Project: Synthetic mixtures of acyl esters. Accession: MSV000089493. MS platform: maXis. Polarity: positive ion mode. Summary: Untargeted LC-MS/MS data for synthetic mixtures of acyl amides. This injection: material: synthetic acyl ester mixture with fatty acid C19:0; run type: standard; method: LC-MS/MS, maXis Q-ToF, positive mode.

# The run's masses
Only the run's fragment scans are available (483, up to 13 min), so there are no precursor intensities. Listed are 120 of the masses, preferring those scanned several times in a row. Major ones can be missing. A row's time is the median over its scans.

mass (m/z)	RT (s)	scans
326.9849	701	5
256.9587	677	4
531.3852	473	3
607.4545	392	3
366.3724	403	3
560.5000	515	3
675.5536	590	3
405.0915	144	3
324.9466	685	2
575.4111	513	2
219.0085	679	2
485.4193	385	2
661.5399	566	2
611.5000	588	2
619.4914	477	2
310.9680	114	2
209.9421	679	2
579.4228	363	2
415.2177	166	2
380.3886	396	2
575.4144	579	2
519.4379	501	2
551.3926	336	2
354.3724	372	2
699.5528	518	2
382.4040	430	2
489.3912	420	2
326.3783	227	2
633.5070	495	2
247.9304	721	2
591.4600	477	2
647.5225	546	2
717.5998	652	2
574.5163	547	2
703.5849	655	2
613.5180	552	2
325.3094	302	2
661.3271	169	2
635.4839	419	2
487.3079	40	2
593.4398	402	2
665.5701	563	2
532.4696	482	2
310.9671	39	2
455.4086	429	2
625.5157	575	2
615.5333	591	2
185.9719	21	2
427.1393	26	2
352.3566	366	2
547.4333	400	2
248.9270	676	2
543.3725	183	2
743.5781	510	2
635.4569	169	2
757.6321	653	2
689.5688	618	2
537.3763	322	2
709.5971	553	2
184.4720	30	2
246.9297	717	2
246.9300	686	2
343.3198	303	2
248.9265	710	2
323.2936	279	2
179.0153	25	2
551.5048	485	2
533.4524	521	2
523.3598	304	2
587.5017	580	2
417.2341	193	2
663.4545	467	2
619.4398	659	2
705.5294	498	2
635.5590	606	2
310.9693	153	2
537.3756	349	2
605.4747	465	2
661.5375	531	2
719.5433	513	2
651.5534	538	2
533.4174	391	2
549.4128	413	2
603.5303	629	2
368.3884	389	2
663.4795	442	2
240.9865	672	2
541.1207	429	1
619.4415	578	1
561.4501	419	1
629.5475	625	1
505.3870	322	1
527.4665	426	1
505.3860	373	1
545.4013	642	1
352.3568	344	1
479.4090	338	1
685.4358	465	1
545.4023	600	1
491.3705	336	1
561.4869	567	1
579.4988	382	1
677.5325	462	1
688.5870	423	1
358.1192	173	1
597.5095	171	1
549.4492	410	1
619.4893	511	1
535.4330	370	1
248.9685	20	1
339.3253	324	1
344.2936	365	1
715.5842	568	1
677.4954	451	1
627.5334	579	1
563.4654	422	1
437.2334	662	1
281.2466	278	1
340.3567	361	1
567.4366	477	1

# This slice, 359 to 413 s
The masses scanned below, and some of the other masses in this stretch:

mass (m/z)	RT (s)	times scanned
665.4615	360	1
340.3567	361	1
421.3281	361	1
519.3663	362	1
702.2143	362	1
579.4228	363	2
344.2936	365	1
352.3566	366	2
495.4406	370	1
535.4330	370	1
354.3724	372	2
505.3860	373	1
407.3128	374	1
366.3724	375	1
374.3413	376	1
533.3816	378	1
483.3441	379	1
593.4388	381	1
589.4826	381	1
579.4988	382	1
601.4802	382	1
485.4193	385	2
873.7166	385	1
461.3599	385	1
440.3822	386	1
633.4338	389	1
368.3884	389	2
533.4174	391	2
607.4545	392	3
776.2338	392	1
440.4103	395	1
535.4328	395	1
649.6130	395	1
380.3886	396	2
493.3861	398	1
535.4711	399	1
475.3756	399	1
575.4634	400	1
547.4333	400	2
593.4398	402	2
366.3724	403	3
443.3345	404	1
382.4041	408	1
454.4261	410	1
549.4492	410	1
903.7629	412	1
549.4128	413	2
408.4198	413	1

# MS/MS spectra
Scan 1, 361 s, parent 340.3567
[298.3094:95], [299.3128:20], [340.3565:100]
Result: Ion formula C22H46NO+; adduct and structure open. Estimated probability 0.98.

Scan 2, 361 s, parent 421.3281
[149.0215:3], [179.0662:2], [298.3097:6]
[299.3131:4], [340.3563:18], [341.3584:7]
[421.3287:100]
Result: Tentative composition C24H46NaO4+. This scan alone may not settle the call.

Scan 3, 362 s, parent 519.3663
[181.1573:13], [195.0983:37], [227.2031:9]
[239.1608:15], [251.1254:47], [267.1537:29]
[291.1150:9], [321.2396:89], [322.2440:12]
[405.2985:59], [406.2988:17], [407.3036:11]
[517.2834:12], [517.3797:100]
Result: C29H52NaO6+; most likely C29H52O6 as [M+Na]+. No structure assigned. This scan alone may not settle the call. Estimated probability 0.79.

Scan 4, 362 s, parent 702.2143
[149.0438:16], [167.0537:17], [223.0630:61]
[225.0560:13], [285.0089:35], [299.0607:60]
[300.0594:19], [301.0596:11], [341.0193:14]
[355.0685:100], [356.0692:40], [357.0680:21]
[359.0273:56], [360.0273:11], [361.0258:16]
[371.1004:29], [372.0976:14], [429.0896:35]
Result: Likely siloxane background ion. Estimated probability 0.95.

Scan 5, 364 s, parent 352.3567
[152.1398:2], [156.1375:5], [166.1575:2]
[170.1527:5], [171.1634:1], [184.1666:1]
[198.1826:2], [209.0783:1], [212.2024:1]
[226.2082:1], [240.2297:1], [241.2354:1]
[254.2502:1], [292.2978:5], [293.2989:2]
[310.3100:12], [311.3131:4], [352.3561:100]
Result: Mass differences fit C3H6 to 310.3100. [M+H]+ of C23H45NO; a weak lead is amylamine-C18:1, CCCCCCCCC=CCCCCCCCC(=O)NCCCCC or something close to it. Estimated probability 0.56.

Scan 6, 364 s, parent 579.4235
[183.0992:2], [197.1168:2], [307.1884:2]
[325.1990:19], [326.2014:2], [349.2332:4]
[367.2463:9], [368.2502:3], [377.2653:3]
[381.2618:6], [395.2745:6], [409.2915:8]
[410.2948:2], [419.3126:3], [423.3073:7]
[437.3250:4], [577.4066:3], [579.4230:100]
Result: Tentative composition C32H60NaO7+. Another ion of the same compound would help confirm this. Estimated probability 0.61.

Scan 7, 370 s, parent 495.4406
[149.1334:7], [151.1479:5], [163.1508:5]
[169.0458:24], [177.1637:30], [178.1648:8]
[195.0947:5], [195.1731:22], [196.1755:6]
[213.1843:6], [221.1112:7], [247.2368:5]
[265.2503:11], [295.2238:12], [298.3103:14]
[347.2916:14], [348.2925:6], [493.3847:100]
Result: Tentative composition C31H59O4+.

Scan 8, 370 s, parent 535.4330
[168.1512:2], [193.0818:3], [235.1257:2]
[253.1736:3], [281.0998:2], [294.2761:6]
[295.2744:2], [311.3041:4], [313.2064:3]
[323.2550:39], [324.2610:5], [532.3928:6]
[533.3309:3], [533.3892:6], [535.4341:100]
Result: Tentative composition C31H60NaO5+. Another ion of the same compound would help confirm this. Estimated probability 0.72.

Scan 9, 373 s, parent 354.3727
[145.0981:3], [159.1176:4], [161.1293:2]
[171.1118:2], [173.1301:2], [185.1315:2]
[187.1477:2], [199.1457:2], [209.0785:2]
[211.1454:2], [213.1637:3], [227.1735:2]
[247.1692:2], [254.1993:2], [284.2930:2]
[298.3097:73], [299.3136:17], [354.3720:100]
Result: Mass differences fit C4H8 to 298.3097. C23H48NO+; most likely C23H47NO as [M+H]+. No structure assigned. This scan alone may not settle the call. Estimated probability 0.78.
Candidates for C23H47NO [M+H]+, with the chance of each:
- 0.10 N-pentan-3-yloctadecanamide, CCCCCCCCCCCCCCCCCC(=O)NC(CC)CC
- 0.06 amylamine-C18:0, CCCCCCCCCCCCCCCCCC(=O)NCCCCC
- 0.03 N-(3-methylbutyl)octadecanamide, CCCCCCCCCCCCCCCCCC(=O)NCCC(C)C
- 0.81 other

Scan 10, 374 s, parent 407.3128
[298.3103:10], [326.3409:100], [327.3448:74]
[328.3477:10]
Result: Ion formula C23H44NaO4+; adduct and structure open. Another ion of the same compound would help confirm this. Some main peaks are unassigned, so the spectrum may be mixed.

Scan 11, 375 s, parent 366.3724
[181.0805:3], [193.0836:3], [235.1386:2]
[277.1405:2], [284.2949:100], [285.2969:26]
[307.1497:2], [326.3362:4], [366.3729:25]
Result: Tentative composition C24H48NO+. This scan alone may not settle the call. Estimated probability 0.88.
Candidates for C24H47NO [M+H]+, with the chance of each:
- 0.19 N-cyclohexyloctadecanamide, CCCCCCCCCCCCCCCCCC(=O)NC1CCCCC1
- 0.03 N-(3-ethylcyclobutyl)octadecanamide, CCCCCCCCCCCCCCCCCC(=O)NC1CC(CC)C1
- 0.78 other

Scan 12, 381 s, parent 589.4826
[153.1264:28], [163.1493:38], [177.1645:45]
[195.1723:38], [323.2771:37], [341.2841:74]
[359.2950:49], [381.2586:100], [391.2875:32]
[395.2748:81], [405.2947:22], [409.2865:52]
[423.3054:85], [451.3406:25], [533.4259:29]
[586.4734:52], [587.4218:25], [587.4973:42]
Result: Tentative composition C37H65O5+. This scan alone may not settle the call. Some main peaks are unassigned, so the spectrum may be mixed.

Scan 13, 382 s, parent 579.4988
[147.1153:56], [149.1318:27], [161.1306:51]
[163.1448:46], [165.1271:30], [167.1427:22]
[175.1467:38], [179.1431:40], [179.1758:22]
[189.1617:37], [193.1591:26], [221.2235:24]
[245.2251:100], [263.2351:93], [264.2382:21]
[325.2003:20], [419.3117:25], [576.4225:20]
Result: Tentative composition C36H67O5+. This scan alone may not settle the call.

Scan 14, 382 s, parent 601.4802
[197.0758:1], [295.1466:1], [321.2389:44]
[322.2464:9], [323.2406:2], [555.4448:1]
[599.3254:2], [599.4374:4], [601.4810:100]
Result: C36H66NaO5+; most likely C36H66O5 as [M+Na]+. No structure assigned. Estimated probability 0.73.
Candidates for C36H66O5 [M+Na]+, with the chance of each:
- 0.07 CCCCCCC(O)CC=CCCCCCCCC(=O)OC(=O)CCCCCCCC=CCC(O)CCCCCC
- 0.06 12-[(12R)-12-hydroxyoctadec-9-enoyl]oxyoctadec-2-enoic acid, CCCCCCC(O)CC=CCCCCCCCC(=O)OC(CCCCCC)CCCCCCCCC=CC(=O)O
- 0.87 other

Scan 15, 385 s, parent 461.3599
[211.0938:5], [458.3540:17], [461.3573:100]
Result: Tentative composition C27H50NaO4+. This scan alone may not settle the call.

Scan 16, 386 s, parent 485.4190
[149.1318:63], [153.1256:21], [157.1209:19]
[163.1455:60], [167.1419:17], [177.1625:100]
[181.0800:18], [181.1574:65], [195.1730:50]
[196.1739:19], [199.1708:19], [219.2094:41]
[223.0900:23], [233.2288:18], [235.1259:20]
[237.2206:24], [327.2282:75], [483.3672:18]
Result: Tentative composition C29H57O5+. This scan alone may not settle the call.

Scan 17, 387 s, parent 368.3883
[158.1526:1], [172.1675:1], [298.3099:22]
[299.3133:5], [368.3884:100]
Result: C24H50NO+; most likely C24H49NO as [M+H]+. No structure assigned. Estimated probability 0.99. Likely class: Fatty Acyls.
Candidates for C24H49NO [M+H]+, with the chance of each:
- 0.13 amylamine-C19:0, CCCCCCCCCCCCCCCCCCC(=O)NCCCCC
- 0.04 CCCCCCCCCCCCCCCCCCC(=O)NCCC(C)C (in silico)
- 0.03 CCCCCCCCCCCCCCCCCCC(=O)NCC(C)CC (in silico)
- 0.80 other

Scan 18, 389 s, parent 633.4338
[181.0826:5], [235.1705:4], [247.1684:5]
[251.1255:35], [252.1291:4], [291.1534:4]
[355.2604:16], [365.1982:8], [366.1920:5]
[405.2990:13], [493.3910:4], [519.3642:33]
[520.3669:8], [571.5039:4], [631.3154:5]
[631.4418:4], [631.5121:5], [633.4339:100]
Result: C35H62NaO8+; most likely C35H62O8 as [M+Na]+. No structure assigned. This scan alone may not settle the call. Estimated probability 0.84.

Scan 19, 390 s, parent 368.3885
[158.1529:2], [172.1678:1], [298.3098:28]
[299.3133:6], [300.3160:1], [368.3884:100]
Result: C24H50NO+; most likely C24H49NO as [M+H]+. No structure assigned. Estimated probability 0.99. Likely class: Fatty Acyls.
Candidates for C24H49NO [M+H]+, with the chance of each:
- 0.13 amylamine-C19:0, CCCCCCCCCCCCCCCCCCC(=O)NCCCCC
- 0.04 CCCCCCCCCCCCCCCCCCC(=O)NCCC(C)C (in silico)
- 0.03 CCCCCCCCCCCCCCCCCCC(=O)NCC(C)CC (in silico)
- 0.80 other

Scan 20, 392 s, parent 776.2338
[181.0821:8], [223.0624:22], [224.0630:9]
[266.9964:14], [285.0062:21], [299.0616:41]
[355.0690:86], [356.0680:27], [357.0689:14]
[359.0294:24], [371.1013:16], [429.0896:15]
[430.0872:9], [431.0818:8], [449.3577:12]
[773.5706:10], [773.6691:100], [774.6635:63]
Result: Likely siloxane background ion. Estimated probability 0.95.

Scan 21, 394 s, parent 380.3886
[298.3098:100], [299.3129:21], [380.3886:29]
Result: C25H50NO+; most likely C25H49NO as [M+H]+. No structure assigned. Estimated probability 0.74.

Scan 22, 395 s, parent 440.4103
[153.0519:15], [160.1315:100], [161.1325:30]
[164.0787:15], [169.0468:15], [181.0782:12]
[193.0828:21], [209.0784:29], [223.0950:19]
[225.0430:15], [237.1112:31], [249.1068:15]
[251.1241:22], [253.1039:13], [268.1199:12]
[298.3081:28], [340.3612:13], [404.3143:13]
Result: Ion formula C27H54NO3+; adduct and structure open. This scan alone may not settle the call. Some main peaks are unassigned, so the spectrum may be mixed.

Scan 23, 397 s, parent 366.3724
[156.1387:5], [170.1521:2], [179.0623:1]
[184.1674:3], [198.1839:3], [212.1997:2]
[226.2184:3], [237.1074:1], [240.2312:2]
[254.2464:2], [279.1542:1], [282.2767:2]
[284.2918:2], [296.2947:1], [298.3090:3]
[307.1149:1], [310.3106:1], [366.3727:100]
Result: Mass differences fit C5H8 to 298.3090. Fragments: 298.3090 C19H40NO+, 254.2464 C16H32NO+, 240.2312 C15H30NO+, 212.1997 C13H26NO+, 198.1839 C12H24NO+, 156.1387 C9H18NO+. C24H48NO+; most likely C24H47NO as [M+H]+. No structure assigned. Estimated probability 0.94. Likely class: Fatty Acyls.

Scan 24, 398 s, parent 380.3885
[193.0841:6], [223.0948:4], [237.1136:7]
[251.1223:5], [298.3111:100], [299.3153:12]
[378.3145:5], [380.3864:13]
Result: Tentative composition C25H50NO+. Estimated probability 0.71.

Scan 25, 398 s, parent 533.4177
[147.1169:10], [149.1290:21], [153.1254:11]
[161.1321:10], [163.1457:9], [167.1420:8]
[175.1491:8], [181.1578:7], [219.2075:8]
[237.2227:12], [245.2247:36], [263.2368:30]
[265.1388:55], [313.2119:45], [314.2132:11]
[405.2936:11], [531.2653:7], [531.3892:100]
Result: By mass alone: 161.1321 C12H17+, 147.1169 C11H15+.

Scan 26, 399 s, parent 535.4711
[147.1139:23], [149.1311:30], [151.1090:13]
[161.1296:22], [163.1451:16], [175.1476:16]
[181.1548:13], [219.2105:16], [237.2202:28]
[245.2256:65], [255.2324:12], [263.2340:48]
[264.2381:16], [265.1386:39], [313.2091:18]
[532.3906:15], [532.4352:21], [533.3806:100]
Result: Tentative composition C34H63O4+. This scan alone may not settle the call. Some main peaks are unassigned, so the spectrum may be mixed.

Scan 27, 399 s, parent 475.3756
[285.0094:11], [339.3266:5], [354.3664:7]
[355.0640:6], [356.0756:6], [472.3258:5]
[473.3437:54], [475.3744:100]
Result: Ion formula C28H52NaO4+; adduct and structure open. This scan alone may not settle the call.

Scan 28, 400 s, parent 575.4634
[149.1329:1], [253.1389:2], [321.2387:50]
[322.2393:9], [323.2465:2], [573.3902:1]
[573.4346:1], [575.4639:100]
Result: Formula candidates: C31H63N2O7+, score 0.17.

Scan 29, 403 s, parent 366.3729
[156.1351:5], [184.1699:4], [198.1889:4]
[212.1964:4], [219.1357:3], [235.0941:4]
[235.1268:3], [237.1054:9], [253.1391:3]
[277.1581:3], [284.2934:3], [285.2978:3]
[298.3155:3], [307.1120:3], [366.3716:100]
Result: Tentative composition C24H48NO+. This scan alone may not settle the call.

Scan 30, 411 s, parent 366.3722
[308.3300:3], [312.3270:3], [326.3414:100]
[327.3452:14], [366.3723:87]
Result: Tentative composition C24H48NO+. Estimated probability 0.71.

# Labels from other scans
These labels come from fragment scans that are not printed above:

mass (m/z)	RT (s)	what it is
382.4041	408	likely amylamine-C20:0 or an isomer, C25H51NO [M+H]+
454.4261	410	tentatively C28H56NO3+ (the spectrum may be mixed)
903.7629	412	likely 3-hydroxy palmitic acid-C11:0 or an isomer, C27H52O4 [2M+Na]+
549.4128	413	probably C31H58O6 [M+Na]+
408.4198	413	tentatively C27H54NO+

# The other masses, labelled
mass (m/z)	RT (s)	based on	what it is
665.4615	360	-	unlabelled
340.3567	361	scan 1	C22H46NO+
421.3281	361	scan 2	tentatively C24H46NaO4+
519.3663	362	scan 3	probably C29H52O6 [M+Na]+
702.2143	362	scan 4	probably a siloxane background ion
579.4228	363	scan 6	tentatively C32H60NaO7+
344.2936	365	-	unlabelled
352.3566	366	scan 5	tentatively amylamine-C18:1 or an isomer, C23H45NO [M+H]+, usually a lab contaminant
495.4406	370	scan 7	tentatively C31H59O4+
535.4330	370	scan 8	tentatively C31H60NaO5+
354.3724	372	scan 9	probably C23H47NO [M+H]+
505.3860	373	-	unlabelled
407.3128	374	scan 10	probably C23H44NaO4+ (the spectrum may be mixed)
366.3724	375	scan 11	tentatively C24H48NO+
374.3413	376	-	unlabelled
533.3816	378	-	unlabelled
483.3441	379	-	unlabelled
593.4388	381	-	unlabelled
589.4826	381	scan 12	tentatively C37H65O5+ (the spectrum may be mixed)
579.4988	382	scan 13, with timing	probably [M+H]+ of the molecule that gives 601.4802 (C36H66O5)
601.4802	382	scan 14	probably C36H66O5 [M+Na]+
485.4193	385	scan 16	tentatively C29H57O5+
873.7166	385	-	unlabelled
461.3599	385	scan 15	tentatively C27H50NaO4+
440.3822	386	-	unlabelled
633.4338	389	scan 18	probably C35H62O8 [M+Na]+
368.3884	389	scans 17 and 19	probably C24H49NO [M+H]+
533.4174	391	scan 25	unlabelled
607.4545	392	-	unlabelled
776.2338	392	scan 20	probably a siloxane background ion
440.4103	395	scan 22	probably C27H54NO3+ (the spectrum may be mixed)
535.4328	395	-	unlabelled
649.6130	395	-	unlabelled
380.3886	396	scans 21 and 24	probably C25H49NO [M+H]+
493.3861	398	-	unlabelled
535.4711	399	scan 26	tentatively C34H63O4+ (the spectrum may be mixed)
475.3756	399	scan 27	probably C28H52NaO4+
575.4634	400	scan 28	unlabelled
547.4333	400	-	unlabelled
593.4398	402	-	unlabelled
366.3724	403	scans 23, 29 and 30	probably C24H47NO [M+H]+
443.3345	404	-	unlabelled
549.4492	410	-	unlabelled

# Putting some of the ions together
- At 382 s, 2 masses probably come from one molecule, C36H66O5: 601.4802 [M+Na]+ and 579.4988 [M+H]+.